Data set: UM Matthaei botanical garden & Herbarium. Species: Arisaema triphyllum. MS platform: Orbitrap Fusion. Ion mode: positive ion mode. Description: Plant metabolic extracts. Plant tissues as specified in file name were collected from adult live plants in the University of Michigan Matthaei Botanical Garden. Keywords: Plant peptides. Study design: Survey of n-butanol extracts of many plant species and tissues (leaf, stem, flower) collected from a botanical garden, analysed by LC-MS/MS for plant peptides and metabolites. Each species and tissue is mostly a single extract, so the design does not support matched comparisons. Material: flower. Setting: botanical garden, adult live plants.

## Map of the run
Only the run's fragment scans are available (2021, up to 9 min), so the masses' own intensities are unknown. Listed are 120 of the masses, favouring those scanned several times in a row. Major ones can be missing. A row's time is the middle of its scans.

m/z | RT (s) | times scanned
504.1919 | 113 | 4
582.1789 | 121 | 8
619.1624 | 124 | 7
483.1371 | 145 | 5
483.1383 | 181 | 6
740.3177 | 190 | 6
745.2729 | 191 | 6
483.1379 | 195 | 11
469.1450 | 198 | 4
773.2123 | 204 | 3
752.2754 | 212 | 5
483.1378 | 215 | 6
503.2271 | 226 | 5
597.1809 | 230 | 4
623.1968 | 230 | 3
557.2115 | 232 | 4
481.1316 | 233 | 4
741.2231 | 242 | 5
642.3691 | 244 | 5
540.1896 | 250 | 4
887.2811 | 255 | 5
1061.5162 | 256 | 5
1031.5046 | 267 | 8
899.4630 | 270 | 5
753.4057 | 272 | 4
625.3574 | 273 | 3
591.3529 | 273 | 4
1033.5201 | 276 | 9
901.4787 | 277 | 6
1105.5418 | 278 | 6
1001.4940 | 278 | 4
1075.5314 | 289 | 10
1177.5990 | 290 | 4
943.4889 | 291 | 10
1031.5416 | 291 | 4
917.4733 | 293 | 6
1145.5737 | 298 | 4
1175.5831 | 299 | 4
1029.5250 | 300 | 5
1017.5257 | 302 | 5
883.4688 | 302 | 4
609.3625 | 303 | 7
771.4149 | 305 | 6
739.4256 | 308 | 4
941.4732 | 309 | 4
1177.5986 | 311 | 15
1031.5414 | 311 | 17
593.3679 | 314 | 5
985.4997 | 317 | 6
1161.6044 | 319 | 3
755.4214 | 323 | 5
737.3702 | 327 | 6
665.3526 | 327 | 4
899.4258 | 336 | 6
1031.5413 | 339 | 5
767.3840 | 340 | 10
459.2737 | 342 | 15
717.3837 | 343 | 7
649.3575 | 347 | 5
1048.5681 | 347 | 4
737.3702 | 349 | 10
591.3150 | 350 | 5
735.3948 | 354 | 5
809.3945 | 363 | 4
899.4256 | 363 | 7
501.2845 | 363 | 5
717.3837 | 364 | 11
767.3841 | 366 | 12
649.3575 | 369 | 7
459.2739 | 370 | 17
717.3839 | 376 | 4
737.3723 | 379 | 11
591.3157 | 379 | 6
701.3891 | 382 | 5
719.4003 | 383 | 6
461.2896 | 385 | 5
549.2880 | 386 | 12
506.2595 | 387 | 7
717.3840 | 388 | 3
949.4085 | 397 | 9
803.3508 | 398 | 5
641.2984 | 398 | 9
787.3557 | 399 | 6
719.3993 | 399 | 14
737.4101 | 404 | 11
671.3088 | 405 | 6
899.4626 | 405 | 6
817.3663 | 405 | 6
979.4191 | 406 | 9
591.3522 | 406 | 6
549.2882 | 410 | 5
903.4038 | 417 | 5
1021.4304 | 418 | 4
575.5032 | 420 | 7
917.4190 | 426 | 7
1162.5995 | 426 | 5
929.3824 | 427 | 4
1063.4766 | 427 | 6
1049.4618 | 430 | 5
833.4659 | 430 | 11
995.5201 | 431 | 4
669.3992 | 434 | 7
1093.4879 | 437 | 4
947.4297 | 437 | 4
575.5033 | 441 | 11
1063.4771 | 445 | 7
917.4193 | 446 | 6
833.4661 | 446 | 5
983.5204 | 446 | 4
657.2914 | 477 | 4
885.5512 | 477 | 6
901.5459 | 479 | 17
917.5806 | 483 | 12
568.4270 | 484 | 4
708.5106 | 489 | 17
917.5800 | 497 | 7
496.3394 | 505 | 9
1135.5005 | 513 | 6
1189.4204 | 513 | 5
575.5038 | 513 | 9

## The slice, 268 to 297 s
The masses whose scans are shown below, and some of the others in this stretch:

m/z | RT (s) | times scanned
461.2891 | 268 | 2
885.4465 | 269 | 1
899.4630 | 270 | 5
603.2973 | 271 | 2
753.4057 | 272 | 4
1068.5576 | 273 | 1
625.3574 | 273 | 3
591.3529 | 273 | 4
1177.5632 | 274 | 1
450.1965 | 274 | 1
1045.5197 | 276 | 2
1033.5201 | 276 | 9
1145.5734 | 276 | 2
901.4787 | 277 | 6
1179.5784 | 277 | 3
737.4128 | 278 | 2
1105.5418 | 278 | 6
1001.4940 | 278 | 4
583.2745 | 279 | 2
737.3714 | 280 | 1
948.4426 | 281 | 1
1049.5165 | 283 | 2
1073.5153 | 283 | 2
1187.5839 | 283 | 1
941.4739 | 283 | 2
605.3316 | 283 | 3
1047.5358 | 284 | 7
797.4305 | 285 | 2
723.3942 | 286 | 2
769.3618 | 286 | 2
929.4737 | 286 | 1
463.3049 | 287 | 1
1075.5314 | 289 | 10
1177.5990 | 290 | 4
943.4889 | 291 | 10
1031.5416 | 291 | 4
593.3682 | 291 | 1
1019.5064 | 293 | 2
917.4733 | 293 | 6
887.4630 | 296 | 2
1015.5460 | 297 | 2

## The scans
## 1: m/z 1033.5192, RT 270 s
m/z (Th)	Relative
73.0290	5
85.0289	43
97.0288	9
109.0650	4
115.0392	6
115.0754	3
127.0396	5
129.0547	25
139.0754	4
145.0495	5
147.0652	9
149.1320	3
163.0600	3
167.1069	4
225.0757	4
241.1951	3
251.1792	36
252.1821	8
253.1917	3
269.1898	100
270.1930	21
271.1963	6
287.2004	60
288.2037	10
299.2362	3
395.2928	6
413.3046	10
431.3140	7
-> The ion is C50H81O22+. (p = 1.00). Class: Steroids and steroid derivatives.
Peak formulas, by exact mass:
413.3046 = C27H41O3+
225.0757 = C11H13O5+
167.1069 = C10H15O2+
147.0652 = C6H11O4+
139.0754 = C8H11O2+
115.0392 = C5H7O3+
97.0288 = C5H5O2+
85.0289 = C4H5O2+
73.0290 = C3H5O2+

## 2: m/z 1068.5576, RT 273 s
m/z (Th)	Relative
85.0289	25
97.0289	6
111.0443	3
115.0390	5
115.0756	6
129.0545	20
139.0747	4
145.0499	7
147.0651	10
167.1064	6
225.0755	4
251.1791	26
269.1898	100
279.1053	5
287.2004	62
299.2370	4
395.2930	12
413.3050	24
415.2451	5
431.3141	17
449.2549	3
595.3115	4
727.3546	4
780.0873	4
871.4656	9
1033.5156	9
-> Ion C50H86NO23+, likely [M+NH4]+ of C50H82O23; structure open. (p = 0.98). Class: Steroids and steroid derivatives.
Candidates for C50H82O23 [M+NH4]+, with the chance of each:
CC(CCC1(O)OC2CC3C4CC=C5CC(OC6OCC(OC7OC(CO)C(O)C(O)C7O)C(O)C6OC6OC(C)C(O)C(O)C6O)CCC5(C)C4CCC3(C)C2(O)C1C)COC1OC(CO)C(O)C(O)C1O, p=5%
CC(CCC1(O)OC2CC3C4CC=C5CC(O)CC(OC6OC(CO)C(O)C(OC7OCC(O)C(O)C7O)C6OC6OC(C)C(O)C(O)C6O)C5(C)C4CCC3(C)C2C1C)COC1OC(CO)C(O)C(O)C1O, p=5%
CC(CCC1(O)OC2CC3C4CC=C5CC(OC6OC(CO)C(OC7OCC(O)C(O)C7O)C(O)C6OC6OC(C)C(O)C(O)C6O)CC(O)C5(C)C4CCC3(C)C2C1C)COC1OC(CO)C(O)C(O)C1O (in silico), p=4%
Parisyunnanoside A, CC(CCC1(O)OC2CC3C4CC=C5CC(OC6OC(CO)C(OC7OC(CO)C(O)C7O)C(O)C6OC6OC(C)C(O)C(O)C6O)CCC5(C)C4CCC3(C)C2(O)C1C)COC1OC(CO)C(O)C(O)C1O, p=4%
none of these, p=82%
Peak formulas, by exact mass:
727.3546 = C36H55O15+
413.3050 = C27H41O3+
299.2370 = C21H31O+
225.0755 = C11H13O5+
167.1064 = C10H15O2+
147.0651 = C6H11O4+
115.0756 = C6H11O2+
115.0390 = C5H7O3+
97.0289 = C5H5O2+
85.0289 = C4H5O2+

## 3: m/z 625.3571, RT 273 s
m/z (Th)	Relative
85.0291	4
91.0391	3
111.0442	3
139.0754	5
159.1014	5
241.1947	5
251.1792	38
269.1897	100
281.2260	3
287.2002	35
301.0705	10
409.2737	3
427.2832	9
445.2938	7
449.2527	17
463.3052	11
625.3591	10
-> Ion C33H53O11+, likely [M+H]+ of C33H52O11; structure open. (p = 0.94). Class: Steroids and steroid derivatives.
Peak formulas, by exact mass:
625.3591 = C33H53O11+ precursor
463.3052 = C27H43O6+
449.2527 = C25H37O7+
445.2938 = C27H41O5+
427.2832 = C27H39O4+
301.0705 = C16H13O6+
241.1947 = C18H25+
159.1014 = C8H15O3+
139.0754 = C8H11O2+
85.0291 = C4H5O2+

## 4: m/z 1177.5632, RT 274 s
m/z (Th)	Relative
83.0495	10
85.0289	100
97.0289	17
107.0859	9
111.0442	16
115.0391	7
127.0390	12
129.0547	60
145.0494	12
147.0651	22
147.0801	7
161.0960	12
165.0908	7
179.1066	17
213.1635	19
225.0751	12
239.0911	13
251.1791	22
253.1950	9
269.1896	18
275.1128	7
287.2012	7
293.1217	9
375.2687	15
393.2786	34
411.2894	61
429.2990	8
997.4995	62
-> The ion is C56H89O26+. (p = 0.98).
Peak formulas, by exact mass:
997.4995 = C50H77O20+
429.2990 = C27H41O4+
411.2894 = C27H39O3+
393.2786 = C27H37O2+
375.2687 = C27H35O+
275.1128 = C12H19O7+
253.1950 = C19H25+
239.0911 = C12H15O5+
225.0751 = C11H13O5+
213.1635 = C16H21+
179.1066 = C11H15O2+
165.0908 = C10H13O2+
161.0960 = C11H13O+
147.0801 = C10H11O+
147.0651 = C6H11O4+
115.0391 = C5H7O3+
111.0442 = C6H7O2+
107.0859 = C8H11+
97.0289 = C5H5O2+
85.0289 = C4H5O2+
83.0495 = C5H7O+

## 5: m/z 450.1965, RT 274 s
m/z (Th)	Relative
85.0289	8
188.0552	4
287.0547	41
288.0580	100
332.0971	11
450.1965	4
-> The ion is C19H32NO11+. A better scan would help confirm this.

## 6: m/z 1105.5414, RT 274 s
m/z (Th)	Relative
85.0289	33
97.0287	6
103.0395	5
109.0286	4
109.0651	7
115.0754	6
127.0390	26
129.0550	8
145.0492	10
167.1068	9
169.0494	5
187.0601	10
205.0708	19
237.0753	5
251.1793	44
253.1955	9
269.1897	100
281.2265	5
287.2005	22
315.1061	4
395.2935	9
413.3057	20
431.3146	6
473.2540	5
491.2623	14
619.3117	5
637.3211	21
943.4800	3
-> The ion is C53H85O24+. (p = 0.99). Class: Steroids and steroid derivatives.
Peak formulas, by exact mass:
637.3211 = C33H49O12+
619.3117 = C33H47O11+
473.2540 = C27H37O7+
431.3146 = C27H43O4+
413.3057 = C27H41O3+
395.2935 = C27H39O2+
281.2265 = C21H29+
253.1955 = C19H25+
237.0753 = C12H13O5+
205.0708 = C8H13O6+
187.0601 = C8H11O5+
169.0494 = C8H9O4+
167.1068 = C10H15O2+
115.0754 = C6H11O2+
109.0651 = C7H9O+
109.0286 = C6H5O2+
103.0395 = C4H7O3+
97.0287 = C5H5O2+
85.0289 = C4H5O2+

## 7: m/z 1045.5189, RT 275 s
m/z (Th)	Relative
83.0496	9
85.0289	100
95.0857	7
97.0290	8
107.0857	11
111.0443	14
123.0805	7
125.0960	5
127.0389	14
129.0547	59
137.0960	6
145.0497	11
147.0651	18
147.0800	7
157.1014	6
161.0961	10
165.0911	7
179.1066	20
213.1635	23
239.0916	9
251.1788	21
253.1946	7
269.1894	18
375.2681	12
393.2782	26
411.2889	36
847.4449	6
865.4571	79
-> The ion is C51H81O22+. (p = 1.00). Class: Steroids and steroid derivatives.
Peak formulas, by exact mass:
865.4571 = C45H69O16+
847.4449 = C45H67O15+
411.2889 = C27H39O3+
393.2782 = C27H37O2+
375.2681 = C27H35O+
253.1946 = C19H25+
239.0916 = C12H15O5+
213.1635 = C16H21+
179.1066 = C11H15O2+
165.0911 = C10H13O2+
161.0961 = C11H13O+
157.1014 = C12H13+
147.0800 = C10H11O+
147.0651 = C6H11O4+
137.0960 = C9H13O+
125.0960 = C8H13O+
123.0805 = C8H11O+
111.0443 = C6H7O2+
107.0857 = C8H11+
97.0290 = C5H5O2+
95.0857 = C7H11+
85.0289 = C4H5O2+
83.0496 = C5H7O+

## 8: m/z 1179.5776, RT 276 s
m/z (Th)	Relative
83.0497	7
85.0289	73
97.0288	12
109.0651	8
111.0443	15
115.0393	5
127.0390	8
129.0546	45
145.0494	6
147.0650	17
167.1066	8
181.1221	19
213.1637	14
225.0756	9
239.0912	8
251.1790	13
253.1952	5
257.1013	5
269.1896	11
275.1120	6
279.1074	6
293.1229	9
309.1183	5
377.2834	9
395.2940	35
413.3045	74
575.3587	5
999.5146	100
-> Ion C56H91O26+, likely [M+H]+ of C56H90O26; structure open. (p = 0.94). Class: Steroids and steroid derivatives.
Peak formulas, by exact mass:
999.5146 = C50H79O20+
413.3045 = C27H41O3+
395.2940 = C27H39O2+
377.2834 = C27H37O+
309.1183 = C12H21O9+
293.1229 = C12H21O8+
279.1074 = C11H19O8+
275.1120 = C12H19O7+
257.1013 = C12H17O6+
253.1952 = C19H25+
239.0912 = C12H15O5+
225.0756 = C11H13O5+
213.1637 = C16H21+
181.1221 = C11H17O2+
167.1066 = C10H15O2+
147.0650 = C6H11O4+
115.0393 = C5H7O3+
111.0443 = C6H7O2+
109.0651 = C7H9O+
97.0288 = C5H5O2+
85.0289 = C4H5O2+
83.0497 = C5H7O+

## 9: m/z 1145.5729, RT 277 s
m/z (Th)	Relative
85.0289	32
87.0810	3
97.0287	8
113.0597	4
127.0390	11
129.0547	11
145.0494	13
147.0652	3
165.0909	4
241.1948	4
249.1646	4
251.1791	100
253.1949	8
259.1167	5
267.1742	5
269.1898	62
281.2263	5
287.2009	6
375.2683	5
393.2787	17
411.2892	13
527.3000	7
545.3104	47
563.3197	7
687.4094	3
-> The ion is C56H89O24+. (p = 0.97).
Peak formulas, by exact mass:
411.2892 = C27H39O3+
393.2787 = C27H37O2+
375.2683 = C27H35O+
281.2263 = C21H29+
267.1742 = C19H23O+
259.1167 = C12H19O6+
253.1949 = C19H25+
241.1948 = C18H25+
165.0909 = C10H13O2+
97.0287 = C5H5O2+
85.0289 = C4H5O2+

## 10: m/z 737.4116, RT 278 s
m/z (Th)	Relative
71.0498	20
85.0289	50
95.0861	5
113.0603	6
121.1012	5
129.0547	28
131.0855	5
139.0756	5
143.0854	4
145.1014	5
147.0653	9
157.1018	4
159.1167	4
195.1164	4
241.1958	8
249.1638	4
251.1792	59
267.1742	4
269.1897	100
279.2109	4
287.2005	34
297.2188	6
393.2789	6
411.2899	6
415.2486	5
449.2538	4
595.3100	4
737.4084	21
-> The ion is C39H61O13+. (p = 0.99). Class: Steroids and steroid derivatives.
Peak formulas, by exact mass:
737.4084 = C39H61O13+ precursor
595.3100 = C31H47O11+
415.2486 = C25H35O5+
411.2899 = C27H39O3+
393.2789 = C27H37O2+
267.1742 = C19H23O+
249.1638 = C19H21+
241.1958 = C18H25+
195.1164 = C15H15+
147.0653 = C6H11O4+
145.1014 = C11H13+
143.0854 = C11H11+
139.0756 = C8H11O2+
131.0855 = C10H11+
121.1012 = C9H13+
113.0603 = C6H9O2+
95.0861 = C7H11+
85.0289 = C4H5O2+
71.0498 = C4H7O+

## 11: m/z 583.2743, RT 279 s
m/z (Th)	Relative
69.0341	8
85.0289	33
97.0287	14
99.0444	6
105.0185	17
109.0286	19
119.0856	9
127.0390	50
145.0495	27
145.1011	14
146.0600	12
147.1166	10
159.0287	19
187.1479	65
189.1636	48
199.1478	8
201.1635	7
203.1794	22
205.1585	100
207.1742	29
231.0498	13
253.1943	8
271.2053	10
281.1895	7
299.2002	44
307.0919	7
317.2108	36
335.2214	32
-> Ion C29H43O12+, likely [M+H]+ of C29H42O12; structure open. (p = 0.95).
Peak formulas, by exact mass:
335.2214 = C20H31O4+
317.2108 = C20H29O3+
299.2002 = C20H27O2+
281.1895 = C20H25O+
271.2053 = C19H27O+
253.1943 = C19H25+
231.0498 = C9H11O7+
207.1742 = C14H23O+
205.1585 = C14H21O+
203.1794 = C15H23+
201.1635 = C15H21+
199.1478 = C15H19+
189.1636 = C14H21+
187.1479 = C14H19+
159.0287 = C6H7O5+
147.1166 = C11H15+
145.1011 = C11H13+
119.0856 = C9H11+
109.0286 = C6H5O2+
105.0185 = C3H5O4+
99.0444 = C5H7O2+
97.0287 = C5H5O2+
85.0289 = C4H5O2+
69.0341 = C4H5O+

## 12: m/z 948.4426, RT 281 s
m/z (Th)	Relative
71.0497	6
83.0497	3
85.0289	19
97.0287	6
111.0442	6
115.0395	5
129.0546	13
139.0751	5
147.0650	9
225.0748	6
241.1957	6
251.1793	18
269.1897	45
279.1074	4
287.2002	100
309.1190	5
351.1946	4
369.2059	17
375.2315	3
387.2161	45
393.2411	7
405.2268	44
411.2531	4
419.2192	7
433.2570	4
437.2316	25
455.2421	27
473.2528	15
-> Ion C44H70NO21+, likely [M+NH4]+ of C44H66O21; structure open. (p = 0.94). Class: Steroids and steroid derivatives.
Peak formulas, by exact mass:
473.2528 = C27H37O7+
455.2421 = C27H35O6+
437.2316 = C27H33O5+
411.2531 = C26H35O4+
405.2268 = C23H33O6+
387.2161 = C23H31O5+
369.2059 = C23H29O4+
309.1190 = C12H21O9+
241.1957 = C18H25+
225.0748 = C11H13O5+
147.0650 = C6H11O4+
139.0751 = C8H11O2+
115.0395 = C5H7O3+
111.0442 = C6H7O2+
97.0287 = C5H5O2+
85.0289 = C4H5O2+
71.0497 = C4H7O+

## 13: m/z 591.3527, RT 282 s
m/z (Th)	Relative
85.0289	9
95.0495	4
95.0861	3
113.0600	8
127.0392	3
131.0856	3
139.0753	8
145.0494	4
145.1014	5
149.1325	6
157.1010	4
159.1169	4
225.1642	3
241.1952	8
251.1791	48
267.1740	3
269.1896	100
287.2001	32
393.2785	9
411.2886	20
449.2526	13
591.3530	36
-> Ion C33H51O9+, likely [M+H]+ of C33H50O9; structure open. (p = 0.90). Class: Steroids and steroid derivatives.
Candidates for C33H50O9 [M+H]+, with the chance of each:
C=C(CCC1=C(C)C2C(CC3C4CC=C5CC(O)CC(O)C5(C)C4CCC32C)O1)COC1OC(CO)C(O)C(O)C1O, p=4%
C=C1CCC2(OC1)OC1CC3C4CC=C5CC(OC6OC(CO)C(O)C(O)C6O)CC(O)C5(C)C4CCC3(C)C1C2C (in silico), p=4%
C=C1CCC2(OC1)OC1CC3C4CC=C5CC(OC6C(O)C(O)OC(CO)C6O)CC(O)C5(C)C4CCC3(C)C1C2C, p=3%
none of these, p=89%
Peak formulas, by exact mass:
591.3530 = C33H51O9+ precursor
449.2526 = C25H37O7+
411.2886 = C27H39O3+
393.2785 = C27H37O2+
241.1952 = C18H25+
157.1010 = C12H13+
149.1325 = C11H17+
145.1014 = C11H13+
139.0753 = C8H11O2+
113.0600 = C6H9O2+
95.0495 = C6H7O+
85.0289 = C4H5O2+

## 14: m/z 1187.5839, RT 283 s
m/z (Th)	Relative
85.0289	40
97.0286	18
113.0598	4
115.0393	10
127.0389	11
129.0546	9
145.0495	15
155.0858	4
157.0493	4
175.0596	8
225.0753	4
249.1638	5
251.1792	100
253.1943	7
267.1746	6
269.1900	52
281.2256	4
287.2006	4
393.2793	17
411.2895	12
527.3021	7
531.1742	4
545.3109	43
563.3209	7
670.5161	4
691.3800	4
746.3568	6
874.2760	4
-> Best ion formula, uncertain: C58H91O25+. (p = 0.79). Class: Prenol lipids.
Peak formulas, by exact mass:
411.2895 = C27H39O3+
393.2793 = C27H37O2+
281.2256 = C21H29+
267.1746 = C19H23O+
253.1943 = C19H25+
249.1638 = C19H21+
175.0596 = C7H11O5+
155.0858 = C12H11+
115.0393 = C5H7O3+
97.0286 = C5H5O2+
85.0289 = C4H5O2+

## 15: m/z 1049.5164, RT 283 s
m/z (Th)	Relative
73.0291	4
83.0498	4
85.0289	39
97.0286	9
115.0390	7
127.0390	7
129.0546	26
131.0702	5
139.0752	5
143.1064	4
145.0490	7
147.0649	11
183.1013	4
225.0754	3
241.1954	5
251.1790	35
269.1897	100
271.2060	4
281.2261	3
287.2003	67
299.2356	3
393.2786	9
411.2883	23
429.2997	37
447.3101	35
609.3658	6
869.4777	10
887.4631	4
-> The ion is C50H81O23+. (p = 0.94). Class: Steroids and steroid derivatives.
Peak formulas, by exact mass:
447.3101 = C27H43O5+
429.2997 = C27H41O4+
411.2883 = C27H39O3+
393.2786 = C27H37O2+
241.1954 = C18H25+
183.1013 = C10H15O3+
147.0649 = C6H11O4+
143.1064 = C8H15O2+
139.0752 = C8H11O2+
131.0702 = C6H11O3+
115.0390 = C5H7O3+
97.0286 = C5H5O2+
85.0289 = C4H5O2+
73.0291 = C3H5O2+

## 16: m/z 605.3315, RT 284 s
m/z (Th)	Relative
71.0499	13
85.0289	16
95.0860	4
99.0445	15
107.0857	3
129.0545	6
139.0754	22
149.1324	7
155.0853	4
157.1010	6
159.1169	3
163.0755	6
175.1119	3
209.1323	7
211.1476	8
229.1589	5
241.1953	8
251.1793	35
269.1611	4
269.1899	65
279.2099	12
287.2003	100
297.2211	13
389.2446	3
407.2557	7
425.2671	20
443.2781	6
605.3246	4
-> The ion is C33H49O10+. (p = 0.98). Class: Steroids and steroid derivatives.
Peak formulas, by exact mass:
443.2781 = C27H39O5+
297.2211 = C21H29O+
279.2099 = C21H27+
241.1953 = C18H25+
229.1589 = C16H21O+
211.1476 = C16H19+
209.1323 = C16H17+
163.0755 = C10H11O2+
157.1010 = C12H13+
149.1324 = C11H17+
139.0754 = C8H11O2+
99.0445 = C5H7O2+
95.0860 = C7H11+
85.0289 = C4H5O2+
71.0499 = C4H7O+

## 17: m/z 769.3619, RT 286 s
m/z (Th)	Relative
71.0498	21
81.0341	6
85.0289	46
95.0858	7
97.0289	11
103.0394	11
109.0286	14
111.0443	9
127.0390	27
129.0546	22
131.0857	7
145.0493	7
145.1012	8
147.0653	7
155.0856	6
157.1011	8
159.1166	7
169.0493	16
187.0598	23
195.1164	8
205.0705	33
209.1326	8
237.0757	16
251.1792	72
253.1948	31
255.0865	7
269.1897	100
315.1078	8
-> Best ion formula, uncertain: C38H57O16+. (p = 0.74).
Peak formulas, by exact mass:
315.1078 = C14H19O8+
255.0865 = C12H15O6+
253.1948 = C19H25+
237.0757 = C12H13O5+
209.1326 = C16H17+
205.0705 = C8H13O6+
195.1164 = C15H15+
187.0598 = C8H11O5+
169.0493 = C8H9O4+
159.1166 = C12H15+
157.1011 = C12H13+
155.0856 = C12H11+
147.0653 = C6H11O4+
145.1012 = C11H13+
131.0857 = C10H11+
111.0443 = C6H7O2+
109.0286 = C6H5O2+
103.0394 = C4H7O3+
97.0289 = C5H5O2+
95.0858 = C7H11+
85.0289 = C4H5O2+
81.0341 = C5H5O+
71.0498 = C4H7O+

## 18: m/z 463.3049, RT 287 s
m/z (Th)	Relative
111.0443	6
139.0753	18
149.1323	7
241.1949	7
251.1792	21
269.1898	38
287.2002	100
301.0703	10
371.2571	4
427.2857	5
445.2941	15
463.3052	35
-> The ion is C27H43O6+. (p = 1.00).
Peak formulas, by exact mass:
463.3052 = C27H43O6+ precursor
445.2941 = C27H41O5+ (H2O lost)
427.2857 = C27H39O4+ (2 H2O lost)
241.1949 = C18H25+
149.1323 = C11H17+
139.0753 = C8H11O2+
111.0443 = C6H7O2+

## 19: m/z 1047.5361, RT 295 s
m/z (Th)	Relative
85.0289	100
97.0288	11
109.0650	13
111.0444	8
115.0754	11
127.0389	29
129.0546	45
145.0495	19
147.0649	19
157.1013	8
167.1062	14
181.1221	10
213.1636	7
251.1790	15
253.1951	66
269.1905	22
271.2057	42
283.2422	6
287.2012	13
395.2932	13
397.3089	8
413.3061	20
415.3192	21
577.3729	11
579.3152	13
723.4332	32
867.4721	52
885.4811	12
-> The ion is C51H83O22+. (p = 1.00). Class: Steroids and steroid derivatives.
Peak formulas, by exact mass:
867.4721 = C45H71O16+
723.4332 = C39H63O12+
579.3152 = C31H47O10+
577.3729 = C33H53O8+
413.3061 = C27H41O3+
397.3089 = C27H41O2+
283.2422 = C21H31+
271.2057 = C19H27O+
253.1951 = C19H25+
213.1636 = C16H21+
181.1221 = C11H17O2+
167.1062 = C10H15O2+
157.1013 = C12H13+
147.0649 = C6H11O4+
115.0754 = C6H11O2+
111.0444 = C6H7O2+
109.0650 = C7H9O+
97.0288 = C5H5O2+
85.0289 = C4H5O2+

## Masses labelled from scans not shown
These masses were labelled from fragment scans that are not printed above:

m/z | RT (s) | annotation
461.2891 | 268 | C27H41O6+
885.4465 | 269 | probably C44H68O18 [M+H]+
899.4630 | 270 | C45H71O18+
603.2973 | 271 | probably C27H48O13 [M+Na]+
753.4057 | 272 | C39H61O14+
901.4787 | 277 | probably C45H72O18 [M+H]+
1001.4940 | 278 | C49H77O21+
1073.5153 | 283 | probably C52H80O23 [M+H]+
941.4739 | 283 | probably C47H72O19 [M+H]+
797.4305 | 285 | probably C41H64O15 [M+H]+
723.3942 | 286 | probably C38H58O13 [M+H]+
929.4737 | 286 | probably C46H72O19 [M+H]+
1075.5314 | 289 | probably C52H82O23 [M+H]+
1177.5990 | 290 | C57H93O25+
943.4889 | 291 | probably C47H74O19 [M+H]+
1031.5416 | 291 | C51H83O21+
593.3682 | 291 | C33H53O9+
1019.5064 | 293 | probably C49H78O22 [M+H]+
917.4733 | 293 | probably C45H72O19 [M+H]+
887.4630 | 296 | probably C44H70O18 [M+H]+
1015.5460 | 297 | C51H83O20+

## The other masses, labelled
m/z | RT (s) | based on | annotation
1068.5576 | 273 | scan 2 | probably C50H82O23 [M+NH4]+
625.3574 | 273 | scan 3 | probably C33H52O11 [M+H]+
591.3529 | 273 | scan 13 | probably C33H50O9 [M+H]+
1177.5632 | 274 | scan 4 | C56H89O26+
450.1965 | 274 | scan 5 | probably C19H32NO11+
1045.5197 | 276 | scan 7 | C51H81O22+
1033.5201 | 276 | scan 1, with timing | probably [M+H-H2O]+ of the molecule that gives 1068.5576 (C50H82O23)
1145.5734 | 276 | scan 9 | C56H89O24+
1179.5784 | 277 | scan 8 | probably C56H90O26 [M+H]+
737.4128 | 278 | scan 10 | C39H61O13+
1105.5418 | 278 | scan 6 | C53H85O24+
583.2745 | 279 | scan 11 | probably C29H42O12 [M+H]+
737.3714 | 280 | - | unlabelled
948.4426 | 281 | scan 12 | probably C44H66O21 [M+NH4]+
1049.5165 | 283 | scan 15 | C50H81O23+
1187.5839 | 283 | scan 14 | tentatively C58H91O25+
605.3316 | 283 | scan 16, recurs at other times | C33H49O10+ (perhaps background, or a peak's tail)
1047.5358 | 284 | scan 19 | C51H83O22+
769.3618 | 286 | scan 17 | tentatively C38H57O16+
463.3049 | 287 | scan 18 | C27H43O6+

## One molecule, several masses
- At 273 s, 2 masses probably come from one molecule, C50H82O23: 1068.5576 [M+NH4]+ and 1033.5201 [M+H-H2O]+.